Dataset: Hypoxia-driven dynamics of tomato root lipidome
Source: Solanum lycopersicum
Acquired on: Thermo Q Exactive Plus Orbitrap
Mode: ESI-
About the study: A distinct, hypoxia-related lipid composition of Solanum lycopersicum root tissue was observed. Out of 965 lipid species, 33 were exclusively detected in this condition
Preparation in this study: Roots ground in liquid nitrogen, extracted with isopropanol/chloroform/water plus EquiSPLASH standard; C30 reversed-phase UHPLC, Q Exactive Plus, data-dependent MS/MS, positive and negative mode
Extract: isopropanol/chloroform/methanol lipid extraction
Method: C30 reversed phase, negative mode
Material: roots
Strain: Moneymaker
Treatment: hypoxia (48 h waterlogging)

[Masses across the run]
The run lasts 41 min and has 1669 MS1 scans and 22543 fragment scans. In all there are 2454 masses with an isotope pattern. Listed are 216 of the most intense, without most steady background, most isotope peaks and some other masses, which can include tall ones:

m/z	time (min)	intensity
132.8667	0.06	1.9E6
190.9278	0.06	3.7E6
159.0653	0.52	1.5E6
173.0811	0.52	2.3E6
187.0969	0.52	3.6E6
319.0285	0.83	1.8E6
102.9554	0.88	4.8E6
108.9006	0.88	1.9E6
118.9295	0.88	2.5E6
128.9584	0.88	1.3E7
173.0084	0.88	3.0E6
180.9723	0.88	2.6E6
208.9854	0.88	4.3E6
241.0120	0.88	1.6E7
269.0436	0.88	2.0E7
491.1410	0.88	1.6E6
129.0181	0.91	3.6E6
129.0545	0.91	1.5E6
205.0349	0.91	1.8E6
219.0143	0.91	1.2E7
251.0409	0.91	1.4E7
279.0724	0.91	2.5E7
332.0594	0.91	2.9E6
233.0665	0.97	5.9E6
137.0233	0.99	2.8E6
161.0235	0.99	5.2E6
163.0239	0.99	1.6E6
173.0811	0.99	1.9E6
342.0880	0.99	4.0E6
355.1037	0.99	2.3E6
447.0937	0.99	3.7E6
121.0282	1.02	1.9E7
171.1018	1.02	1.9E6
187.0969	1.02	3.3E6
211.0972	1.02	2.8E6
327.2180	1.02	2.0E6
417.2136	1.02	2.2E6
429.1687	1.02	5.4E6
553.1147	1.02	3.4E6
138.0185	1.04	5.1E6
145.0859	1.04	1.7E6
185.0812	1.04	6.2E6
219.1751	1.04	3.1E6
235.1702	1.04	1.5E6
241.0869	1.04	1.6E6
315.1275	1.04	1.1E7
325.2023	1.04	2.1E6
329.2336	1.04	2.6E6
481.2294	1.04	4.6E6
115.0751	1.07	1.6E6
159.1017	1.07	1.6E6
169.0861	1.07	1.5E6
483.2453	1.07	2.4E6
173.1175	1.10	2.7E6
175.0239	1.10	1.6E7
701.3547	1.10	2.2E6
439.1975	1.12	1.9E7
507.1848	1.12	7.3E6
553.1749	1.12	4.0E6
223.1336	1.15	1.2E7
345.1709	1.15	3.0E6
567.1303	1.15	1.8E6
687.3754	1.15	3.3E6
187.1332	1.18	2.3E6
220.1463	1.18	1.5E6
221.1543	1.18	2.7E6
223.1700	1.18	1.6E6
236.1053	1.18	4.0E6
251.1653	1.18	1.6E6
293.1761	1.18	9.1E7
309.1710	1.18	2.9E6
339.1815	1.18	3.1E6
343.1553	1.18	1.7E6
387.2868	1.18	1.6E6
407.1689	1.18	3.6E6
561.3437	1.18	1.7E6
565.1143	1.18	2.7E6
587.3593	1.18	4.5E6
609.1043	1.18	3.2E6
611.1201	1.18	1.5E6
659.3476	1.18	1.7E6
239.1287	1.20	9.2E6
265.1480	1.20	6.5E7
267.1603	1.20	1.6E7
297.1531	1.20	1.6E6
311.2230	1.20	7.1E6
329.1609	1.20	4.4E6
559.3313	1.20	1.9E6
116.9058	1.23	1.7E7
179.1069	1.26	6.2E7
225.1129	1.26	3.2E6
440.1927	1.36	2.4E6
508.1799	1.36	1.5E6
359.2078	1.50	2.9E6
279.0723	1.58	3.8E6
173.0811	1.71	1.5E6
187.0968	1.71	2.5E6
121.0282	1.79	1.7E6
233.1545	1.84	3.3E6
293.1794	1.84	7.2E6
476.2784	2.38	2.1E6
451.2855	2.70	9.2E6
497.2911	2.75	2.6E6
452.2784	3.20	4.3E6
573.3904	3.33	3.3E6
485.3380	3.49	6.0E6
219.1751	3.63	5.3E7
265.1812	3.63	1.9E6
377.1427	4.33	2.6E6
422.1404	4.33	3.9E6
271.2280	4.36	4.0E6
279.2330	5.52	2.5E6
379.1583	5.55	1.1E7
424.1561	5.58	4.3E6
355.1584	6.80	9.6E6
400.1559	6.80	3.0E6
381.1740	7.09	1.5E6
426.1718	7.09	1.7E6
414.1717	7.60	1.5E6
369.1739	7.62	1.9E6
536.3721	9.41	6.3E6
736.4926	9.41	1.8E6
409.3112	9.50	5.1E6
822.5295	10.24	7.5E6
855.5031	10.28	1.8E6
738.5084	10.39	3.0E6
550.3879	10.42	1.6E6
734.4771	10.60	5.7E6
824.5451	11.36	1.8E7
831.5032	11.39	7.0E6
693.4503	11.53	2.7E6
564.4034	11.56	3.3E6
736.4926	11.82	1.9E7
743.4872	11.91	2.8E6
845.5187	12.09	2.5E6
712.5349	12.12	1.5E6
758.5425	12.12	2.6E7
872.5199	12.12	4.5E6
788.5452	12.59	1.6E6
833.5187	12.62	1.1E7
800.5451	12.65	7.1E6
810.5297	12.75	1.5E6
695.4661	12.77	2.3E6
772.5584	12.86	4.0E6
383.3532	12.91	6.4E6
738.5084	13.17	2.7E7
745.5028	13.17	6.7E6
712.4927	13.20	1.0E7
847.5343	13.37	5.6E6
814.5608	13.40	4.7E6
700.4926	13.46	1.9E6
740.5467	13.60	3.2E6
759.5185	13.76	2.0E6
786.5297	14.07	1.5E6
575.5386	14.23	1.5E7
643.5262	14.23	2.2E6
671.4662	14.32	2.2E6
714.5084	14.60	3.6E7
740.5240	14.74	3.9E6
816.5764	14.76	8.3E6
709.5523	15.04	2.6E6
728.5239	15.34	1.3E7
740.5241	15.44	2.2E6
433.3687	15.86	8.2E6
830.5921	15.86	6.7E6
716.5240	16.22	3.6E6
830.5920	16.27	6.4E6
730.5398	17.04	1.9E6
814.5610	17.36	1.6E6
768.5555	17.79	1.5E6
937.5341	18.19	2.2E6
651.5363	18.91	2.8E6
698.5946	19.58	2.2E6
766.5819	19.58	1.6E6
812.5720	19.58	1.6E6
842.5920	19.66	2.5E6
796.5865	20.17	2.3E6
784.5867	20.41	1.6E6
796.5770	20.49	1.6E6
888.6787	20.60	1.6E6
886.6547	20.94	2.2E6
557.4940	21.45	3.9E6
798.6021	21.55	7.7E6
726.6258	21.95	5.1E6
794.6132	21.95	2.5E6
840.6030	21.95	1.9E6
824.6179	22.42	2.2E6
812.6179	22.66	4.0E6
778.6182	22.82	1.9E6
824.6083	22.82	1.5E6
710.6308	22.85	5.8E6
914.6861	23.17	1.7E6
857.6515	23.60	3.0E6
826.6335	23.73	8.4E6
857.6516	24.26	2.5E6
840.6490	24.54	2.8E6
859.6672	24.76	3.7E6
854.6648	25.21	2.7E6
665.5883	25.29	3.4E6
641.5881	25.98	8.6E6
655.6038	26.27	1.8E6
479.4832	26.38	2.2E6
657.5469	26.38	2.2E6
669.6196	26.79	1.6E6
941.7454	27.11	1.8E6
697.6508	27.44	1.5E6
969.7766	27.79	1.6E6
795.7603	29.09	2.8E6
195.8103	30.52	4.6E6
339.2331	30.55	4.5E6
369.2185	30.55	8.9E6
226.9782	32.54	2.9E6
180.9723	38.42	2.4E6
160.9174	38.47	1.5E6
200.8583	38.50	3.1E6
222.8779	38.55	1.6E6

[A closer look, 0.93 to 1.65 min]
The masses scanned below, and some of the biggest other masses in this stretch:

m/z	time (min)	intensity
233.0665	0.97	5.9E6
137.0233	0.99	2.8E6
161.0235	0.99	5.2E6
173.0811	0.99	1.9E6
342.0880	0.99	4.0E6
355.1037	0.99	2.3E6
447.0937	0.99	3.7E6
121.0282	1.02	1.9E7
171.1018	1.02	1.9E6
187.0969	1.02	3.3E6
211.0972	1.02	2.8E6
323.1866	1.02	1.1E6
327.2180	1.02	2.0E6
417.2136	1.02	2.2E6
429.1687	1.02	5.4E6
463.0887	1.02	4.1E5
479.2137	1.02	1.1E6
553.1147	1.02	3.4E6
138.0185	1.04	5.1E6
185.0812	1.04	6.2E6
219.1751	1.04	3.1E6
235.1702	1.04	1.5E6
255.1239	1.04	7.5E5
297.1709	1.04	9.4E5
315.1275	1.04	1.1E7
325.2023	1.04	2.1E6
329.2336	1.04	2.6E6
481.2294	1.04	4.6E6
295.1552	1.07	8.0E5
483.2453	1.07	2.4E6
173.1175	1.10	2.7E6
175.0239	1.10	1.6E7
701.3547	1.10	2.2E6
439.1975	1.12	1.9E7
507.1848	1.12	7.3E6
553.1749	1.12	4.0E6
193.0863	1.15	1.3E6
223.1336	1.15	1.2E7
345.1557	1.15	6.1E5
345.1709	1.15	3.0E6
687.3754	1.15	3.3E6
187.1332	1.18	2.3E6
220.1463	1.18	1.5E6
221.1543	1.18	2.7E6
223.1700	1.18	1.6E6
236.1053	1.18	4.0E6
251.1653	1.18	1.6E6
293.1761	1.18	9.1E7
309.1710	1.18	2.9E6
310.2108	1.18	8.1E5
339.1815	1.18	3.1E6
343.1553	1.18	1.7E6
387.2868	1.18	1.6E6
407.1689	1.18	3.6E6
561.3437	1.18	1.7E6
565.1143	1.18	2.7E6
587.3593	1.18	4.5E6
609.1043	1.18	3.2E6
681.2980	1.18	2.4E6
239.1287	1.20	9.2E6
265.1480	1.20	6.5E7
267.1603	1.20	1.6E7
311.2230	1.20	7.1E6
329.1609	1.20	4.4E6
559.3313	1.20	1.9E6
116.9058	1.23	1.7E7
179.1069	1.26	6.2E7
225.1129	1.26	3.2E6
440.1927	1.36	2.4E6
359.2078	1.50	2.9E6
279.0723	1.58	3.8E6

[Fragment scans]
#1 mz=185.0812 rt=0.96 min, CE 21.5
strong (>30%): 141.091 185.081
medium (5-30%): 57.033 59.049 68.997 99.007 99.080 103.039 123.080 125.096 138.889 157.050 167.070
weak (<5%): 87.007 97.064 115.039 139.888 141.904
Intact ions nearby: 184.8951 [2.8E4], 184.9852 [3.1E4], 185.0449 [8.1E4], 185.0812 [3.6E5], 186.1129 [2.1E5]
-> Likely formula C9H14O4 ([M-H]-, ion C9H13O4-).

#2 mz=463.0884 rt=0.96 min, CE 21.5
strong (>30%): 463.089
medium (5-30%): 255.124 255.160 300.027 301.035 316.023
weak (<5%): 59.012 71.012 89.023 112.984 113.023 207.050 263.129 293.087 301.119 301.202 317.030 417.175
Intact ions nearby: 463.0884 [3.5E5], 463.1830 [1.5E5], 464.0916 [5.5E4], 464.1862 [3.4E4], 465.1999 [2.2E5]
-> Likely formula C21H20O12 ([M-H]-, ion C21H19O12-). Class: Flavonoids.
Ranked candidates for C21H20O12 [M-H]-:
11% Hyperoside, O=c1c(OC2OC(CO)C(O)C(O)C2O)c(-c2ccc(O)c(O)c2)oc2cc(O)cc(O)c12
5% O=c1oc2cc(O)cc(O)c2c(-c2ccc(O)c(O)c2)c1OC1OC(CO)C(O)C(O)C1O
4% Tricetin 7-O-glucoside, O=c1cc(-c2cc(O)c(O)c(O)c2)oc2cc(OC3OC(CO)C(O)C(O)C3O)cc(O)c12
4% O=c1cc2oc(-c3ccc(O)c(O)c3)c(OC3OC(CO)C(O)C(O)C3O)c(O)c-2c(O)c1
4% Isoquercetrin, O=c1c(OCC2OC(O)C(O)C(O)C2O)c(-c2ccc(O)c(O)c2)oc2cc(O)cc(O)c12
72% none of these

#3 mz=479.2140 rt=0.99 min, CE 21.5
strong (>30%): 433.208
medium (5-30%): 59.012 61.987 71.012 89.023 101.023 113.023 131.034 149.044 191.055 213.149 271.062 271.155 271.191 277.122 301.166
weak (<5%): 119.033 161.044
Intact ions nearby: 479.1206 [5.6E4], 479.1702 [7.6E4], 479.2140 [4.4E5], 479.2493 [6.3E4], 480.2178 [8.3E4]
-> The ion is C21H35O12-.

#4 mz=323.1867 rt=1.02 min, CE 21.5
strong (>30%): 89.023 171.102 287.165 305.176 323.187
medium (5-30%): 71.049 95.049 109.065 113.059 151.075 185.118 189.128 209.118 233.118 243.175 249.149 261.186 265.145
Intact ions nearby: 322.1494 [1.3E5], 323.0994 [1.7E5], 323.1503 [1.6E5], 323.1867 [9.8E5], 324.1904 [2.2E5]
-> The ion is C18H27O5-.

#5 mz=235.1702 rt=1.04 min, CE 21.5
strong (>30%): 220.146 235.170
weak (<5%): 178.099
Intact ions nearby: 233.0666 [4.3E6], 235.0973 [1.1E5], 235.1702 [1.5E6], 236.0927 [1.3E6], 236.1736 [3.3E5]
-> Likely formula C15H24O2 ([M-H]-, ion C15H23O2-).
Ranked candidates for C15H24O2 [M-H]-:
22% 2,6-di-tert-butyl-4-methoxyphenol, COc1cc(C(C)(C)C)c(O)c(C(C)(C)C)c1
12% 2,3-dibutyl-4-methoxyphenol, CCCCc1c(O)ccc(OC)c1CCCC
9% 2,5-dibutyl-4-methoxyphenol, CCCCc1cc(OC)c(CCCC)cc1O
9% 2,5-Di-tert-butyl-4-methoxyphenol, COc1cc(C(C)(C)C)c(O)cc1C(C)(C)C
48% none of these

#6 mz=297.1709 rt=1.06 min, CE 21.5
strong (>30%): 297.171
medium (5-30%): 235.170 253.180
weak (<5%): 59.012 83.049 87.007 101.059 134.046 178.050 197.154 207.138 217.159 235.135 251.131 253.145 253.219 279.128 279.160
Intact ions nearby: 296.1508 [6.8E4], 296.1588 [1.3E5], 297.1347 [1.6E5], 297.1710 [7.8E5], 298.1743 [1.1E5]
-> The ion is C16H25O5-.

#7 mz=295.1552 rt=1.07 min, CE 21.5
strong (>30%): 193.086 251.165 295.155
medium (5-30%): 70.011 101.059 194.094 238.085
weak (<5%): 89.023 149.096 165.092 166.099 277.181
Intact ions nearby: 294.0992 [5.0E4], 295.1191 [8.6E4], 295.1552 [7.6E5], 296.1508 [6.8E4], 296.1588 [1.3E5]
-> Likely formula C16H24O5 ([M-H]-, ion C16H23O5-).
Ranked candidates for C16H24O5 [M-H]-:
7% CC(C)C1OC(=O)C2C1C1CCC2(OC(=O)C(C)(C)C)O1
5% CC(C)CCC(=O)C1(O)CC(=O)C(C(=O)CC(C)C)=C1O
4% CC1=C(O)C(O)(CC(C)C)C(=O)C(C(=O)CC(C)C)=C1O (in silico)
3% CC(C)CCC1=C(O)C(O)C(=O)C(C(=O)CC(C)C)=C1O
81% none of these

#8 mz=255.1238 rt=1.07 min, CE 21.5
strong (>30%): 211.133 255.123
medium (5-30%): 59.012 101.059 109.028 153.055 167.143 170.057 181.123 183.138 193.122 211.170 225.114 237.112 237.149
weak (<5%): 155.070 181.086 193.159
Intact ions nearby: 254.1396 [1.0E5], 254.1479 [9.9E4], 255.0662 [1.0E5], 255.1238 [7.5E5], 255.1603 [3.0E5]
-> The ion is C13H19O5-.

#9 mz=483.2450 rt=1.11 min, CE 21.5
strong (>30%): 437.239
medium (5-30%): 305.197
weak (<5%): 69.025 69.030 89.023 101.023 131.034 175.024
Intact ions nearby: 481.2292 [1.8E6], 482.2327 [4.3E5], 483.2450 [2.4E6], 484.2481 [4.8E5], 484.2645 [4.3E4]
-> The ion is C21H39O12-. Class: Fatty Acyls.

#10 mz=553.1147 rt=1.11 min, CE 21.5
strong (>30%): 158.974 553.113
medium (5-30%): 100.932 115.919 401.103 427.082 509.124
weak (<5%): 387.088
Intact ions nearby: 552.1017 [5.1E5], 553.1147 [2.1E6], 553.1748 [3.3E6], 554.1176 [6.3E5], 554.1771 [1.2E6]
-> The ion is C31H21O10-. This scan alone may not settle the call. Much of the strong signal is not assigned to this ion. The spectrum may be mixed.

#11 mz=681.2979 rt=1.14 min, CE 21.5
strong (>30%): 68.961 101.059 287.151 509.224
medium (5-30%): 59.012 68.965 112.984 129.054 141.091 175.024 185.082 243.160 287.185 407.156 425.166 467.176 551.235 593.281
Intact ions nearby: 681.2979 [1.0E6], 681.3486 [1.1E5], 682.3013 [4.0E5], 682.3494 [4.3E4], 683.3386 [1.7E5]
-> Likely formula C29H48O15 ([M+HCOO]-, ion C30H49O17-). Class: Saccharolipids.
Ranked candidates for C29H48O15 [M+HCOO]-:
7% CCC(C)C(=O)OC1C(CO)OC(OC2(CO)OC(COC(C)=O)C(O)C2O)C(OC(=O)C(C)CC)C1OC(=O)C(C)CC
5% CCCCC(=O)OC1C(CO)OC(OC2(CO)OC(CO)C(OC(C)=O)C2O)C(OC(=O)CCCC)C1OC(=O)CCCC
3% CCC(C)C(=O)OC1C(COC(C)=O)OC(OC2(CO)OC(CO)C(O)C2O)C(OC(=O)C(C)CC)C1OC(=O)C(C)CC (in silico)
85% none of these

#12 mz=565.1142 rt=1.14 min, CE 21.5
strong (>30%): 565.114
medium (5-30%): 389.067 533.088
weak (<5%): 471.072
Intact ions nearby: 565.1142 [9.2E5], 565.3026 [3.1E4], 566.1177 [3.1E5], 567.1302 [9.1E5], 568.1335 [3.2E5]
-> Likely formula C32H22O10 ([M-H]-, ion C32H21O10-).
Ranked candidates for C32H22O10 [M-H]-:
8% Isoginkgetin, COc1ccc(-c2cc(=O)c3c(O)cc(O)c(-c4cc(-c5cc(=O)c6c(O)cc(O)cc6o5)ccc4OC)c3o2)cc1
5% Ginkgetin, COc1cc(O)c2c(=O)cc(-c3ccc(OC)c(-c4c(O)cc(O)c5c(=O)cc(-c6ccc(O)cc6)oc45)c3)oc2c1
4% Di-O-methylamentoflavone, COc1ccc(-c2cc(=O)c3c(O)cc(OC)c(-c4cc(-c5cc(=O)c6c(O)cc(O)cc6o5)ccc4O)c3o2)cc1
83% none of these

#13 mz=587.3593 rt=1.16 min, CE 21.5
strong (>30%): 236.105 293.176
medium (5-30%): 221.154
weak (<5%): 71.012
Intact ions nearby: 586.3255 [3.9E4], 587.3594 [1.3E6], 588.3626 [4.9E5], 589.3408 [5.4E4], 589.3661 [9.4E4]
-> Tentative composition C34H51O8-.

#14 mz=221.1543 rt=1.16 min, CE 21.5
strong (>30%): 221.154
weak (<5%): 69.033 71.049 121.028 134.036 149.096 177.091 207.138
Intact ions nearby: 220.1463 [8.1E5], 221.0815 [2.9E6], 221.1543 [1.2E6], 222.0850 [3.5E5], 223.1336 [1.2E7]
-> Appears at about the same time as scan 13, whose fragments include this mass, so it may be a piece formed before the scan. Without that clue: Tentative composition C14H21O2-. This scan alone may not settle the call. The spectrum may be mixed.

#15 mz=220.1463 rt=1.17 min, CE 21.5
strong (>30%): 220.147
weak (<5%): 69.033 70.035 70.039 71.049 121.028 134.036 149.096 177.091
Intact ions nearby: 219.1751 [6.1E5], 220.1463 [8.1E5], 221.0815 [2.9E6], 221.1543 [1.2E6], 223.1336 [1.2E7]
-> Ranked ion formulas (unconfirmed): C12H18N3O-, score 0.54. The first would be C12H19N3O as [M-H]-.

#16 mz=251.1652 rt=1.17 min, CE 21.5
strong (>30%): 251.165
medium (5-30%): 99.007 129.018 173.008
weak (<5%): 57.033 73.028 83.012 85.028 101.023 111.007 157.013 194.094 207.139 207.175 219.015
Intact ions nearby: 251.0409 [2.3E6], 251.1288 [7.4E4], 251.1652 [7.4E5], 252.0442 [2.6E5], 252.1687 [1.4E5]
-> Tentative composition C15H23O3-. The spectrum may be mixed.

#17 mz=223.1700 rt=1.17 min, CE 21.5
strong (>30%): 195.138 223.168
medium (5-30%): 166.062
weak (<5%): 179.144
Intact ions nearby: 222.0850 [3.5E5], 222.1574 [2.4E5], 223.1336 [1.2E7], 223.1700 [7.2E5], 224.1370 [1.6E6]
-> Tentative composition C14H23O2-. The spectrum may be mixed.

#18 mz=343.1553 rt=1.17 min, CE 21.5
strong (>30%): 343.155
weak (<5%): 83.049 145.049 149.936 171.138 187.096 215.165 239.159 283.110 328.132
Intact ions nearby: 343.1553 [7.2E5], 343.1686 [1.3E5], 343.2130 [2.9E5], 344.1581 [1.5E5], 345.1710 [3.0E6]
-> Tentative composition C20H23O5-.

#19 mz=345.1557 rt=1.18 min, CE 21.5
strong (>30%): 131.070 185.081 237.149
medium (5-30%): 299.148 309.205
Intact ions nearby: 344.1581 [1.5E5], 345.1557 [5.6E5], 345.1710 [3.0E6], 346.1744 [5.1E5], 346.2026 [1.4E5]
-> Tentative composition C16H25O8-. The spectrum may be mixed.

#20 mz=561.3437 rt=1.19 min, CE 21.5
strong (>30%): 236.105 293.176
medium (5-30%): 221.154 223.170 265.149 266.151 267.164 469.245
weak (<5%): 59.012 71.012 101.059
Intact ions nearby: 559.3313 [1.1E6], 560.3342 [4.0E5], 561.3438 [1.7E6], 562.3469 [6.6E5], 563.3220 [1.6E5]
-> Tentative composition C32H49O8-.

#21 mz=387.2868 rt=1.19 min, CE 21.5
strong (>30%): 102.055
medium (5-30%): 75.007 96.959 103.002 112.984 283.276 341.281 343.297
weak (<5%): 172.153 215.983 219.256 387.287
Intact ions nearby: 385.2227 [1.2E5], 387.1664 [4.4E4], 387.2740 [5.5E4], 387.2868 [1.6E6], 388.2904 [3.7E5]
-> Tentative composition C20H39N2O5-.

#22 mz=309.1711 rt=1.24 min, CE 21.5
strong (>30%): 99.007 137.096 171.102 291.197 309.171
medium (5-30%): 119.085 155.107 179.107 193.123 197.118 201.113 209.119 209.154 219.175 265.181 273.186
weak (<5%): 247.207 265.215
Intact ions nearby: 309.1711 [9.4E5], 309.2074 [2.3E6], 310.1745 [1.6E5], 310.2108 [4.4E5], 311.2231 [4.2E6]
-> The ion is C17H25O5-. This scan alone may not settle the call. The spectrum may be mixed.

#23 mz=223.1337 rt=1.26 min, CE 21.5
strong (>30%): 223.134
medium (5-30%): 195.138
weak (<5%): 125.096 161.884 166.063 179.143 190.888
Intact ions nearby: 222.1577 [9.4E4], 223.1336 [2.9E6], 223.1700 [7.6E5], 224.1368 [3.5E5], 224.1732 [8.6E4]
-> Likely formula C13H20O3 ([M-H]-, ion C13H19O3-). This scan alone may not settle the call.

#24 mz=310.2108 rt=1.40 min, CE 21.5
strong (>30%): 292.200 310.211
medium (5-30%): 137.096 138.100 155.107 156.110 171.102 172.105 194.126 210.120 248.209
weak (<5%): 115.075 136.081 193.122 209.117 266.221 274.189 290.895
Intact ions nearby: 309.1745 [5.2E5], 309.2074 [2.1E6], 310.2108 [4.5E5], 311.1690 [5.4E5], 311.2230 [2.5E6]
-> The ion is C18H29O4-. The selected precursor is its M+1 isotope peak.

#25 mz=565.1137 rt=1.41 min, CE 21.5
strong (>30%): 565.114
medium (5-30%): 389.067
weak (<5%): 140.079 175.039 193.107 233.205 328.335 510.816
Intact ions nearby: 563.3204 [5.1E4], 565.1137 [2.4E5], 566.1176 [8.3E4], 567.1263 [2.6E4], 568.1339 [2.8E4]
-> Tentatively Isoginkgetin, COc1ccc(-c2cc(=O)c3c(O)cc(O)c(-c4cc(-c5cc(=O)c6c(O)cc(O)cc6o5)ccc4OC)c3o2)cc1 (C32H22O10, [M-H]-).
Ranked candidates for C32H22O10 [M-H]-:
57% Isoginkgetin, COc1ccc(-c2cc(=O)c3c(O)cc(O)c(-c4cc(-c5cc(=O)c6c(O)cc(O)cc6o5)ccc4OC)c3o2)cc1
43% none of these

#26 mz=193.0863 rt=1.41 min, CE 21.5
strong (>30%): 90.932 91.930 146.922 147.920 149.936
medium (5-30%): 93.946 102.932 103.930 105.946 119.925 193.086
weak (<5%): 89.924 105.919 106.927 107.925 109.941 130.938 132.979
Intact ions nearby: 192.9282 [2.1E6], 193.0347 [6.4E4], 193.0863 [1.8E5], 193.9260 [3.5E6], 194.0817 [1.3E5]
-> Reads as inorganic or metal-containing ion. The spectrum may be mixed.

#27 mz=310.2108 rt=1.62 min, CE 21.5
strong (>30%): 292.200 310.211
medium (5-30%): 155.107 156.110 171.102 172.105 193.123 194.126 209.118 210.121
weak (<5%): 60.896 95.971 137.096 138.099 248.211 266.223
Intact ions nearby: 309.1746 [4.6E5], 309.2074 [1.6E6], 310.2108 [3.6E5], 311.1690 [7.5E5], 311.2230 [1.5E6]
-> The ion is C18H29O4-. The selected precursor is its M+1 isotope peak.

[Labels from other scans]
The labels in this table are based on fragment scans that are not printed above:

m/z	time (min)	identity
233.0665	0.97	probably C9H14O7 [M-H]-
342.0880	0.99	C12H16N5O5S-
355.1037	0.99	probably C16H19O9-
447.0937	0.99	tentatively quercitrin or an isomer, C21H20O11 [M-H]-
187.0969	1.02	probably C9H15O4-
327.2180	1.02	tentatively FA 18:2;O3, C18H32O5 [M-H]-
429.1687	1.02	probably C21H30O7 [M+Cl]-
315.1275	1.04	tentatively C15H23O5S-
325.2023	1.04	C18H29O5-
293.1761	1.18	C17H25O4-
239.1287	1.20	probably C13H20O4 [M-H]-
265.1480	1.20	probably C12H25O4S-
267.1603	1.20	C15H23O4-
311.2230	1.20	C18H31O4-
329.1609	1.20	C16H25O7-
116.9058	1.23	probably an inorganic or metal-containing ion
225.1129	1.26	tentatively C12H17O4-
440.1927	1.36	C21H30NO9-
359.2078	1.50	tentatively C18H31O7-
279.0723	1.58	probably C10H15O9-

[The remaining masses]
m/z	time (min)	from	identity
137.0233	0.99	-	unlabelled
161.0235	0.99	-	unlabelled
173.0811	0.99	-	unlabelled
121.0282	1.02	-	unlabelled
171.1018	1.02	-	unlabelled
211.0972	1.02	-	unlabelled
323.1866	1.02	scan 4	C18H27O5-
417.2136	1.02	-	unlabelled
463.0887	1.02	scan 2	probably C21H20O12 [M-H]-
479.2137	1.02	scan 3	C21H35O12-
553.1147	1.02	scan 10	probably C31H21O10- (the spectrum may be mixed)
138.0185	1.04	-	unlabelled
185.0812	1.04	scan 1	probably C9H14O4 [M-H]-
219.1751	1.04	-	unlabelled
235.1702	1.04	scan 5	probably C15H24O2 [M-H]-
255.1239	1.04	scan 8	C13H19O5-
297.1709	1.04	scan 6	C16H25O5-
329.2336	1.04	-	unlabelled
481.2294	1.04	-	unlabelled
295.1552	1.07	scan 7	probably C16H24O5 [M-H]-
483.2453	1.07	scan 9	C21H39O12-
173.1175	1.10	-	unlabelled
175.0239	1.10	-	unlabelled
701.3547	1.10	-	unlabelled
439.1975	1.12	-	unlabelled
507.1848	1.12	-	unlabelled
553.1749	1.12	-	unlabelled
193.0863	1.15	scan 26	probably an inorganic or metal-containing ion
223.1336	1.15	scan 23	probably C13H20O3 [M-H]-
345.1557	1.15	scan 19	tentatively C16H25O8- (the spectrum may be mixed)
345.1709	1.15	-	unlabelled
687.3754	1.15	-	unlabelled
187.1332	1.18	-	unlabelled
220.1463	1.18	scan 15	unlabelled
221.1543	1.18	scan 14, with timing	C14H21O2-, probably an in-source fragment of the molecule that gives 587.3593 (tentatively C34H51O8-)
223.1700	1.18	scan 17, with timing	C14H23O2-, probably an in-source fragment of the molecule that gives 561.3437 (tentatively C32H49O8-)
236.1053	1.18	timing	probably an in-source fragment of the molecule that gives 587.3593 (tentatively C34H51O8-)
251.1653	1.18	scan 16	tentatively C15H23O3- (the spectrum may be mixed)
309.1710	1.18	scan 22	probably C17H25O5- (the spectrum may be mixed)
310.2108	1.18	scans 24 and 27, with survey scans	probably an isotope peak of 309.2073
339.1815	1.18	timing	probably [M+HCOO]- of the molecule that gives 293.1761 (C17H26O4)
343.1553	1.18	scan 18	tentatively C20H23O5-
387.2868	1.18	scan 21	tentatively C20H39N2O5-
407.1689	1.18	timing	probably [M+CF3COO]- of the molecule that gives 293.1761 (C17H26O4)
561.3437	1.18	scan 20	tentatively C32H49O8-
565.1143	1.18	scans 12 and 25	tentatively Isoginkgetin, C32H22O10 [M-H]-
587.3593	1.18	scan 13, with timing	probably [2M-H]- of the molecule that gives 293.1761 (C17H26O4)
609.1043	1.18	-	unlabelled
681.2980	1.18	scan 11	probably C29H48O15 [M+HCOO]-
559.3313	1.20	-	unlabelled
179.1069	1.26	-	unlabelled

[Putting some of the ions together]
- At 1.18 min, 4 masses probably come from one molecule, C17H26O4: 293.1761 [M-H]-, 339.1815 [M+HCOO]-, 407.1689 [M+CF3COO]- and 587.3593 [2M-H]-.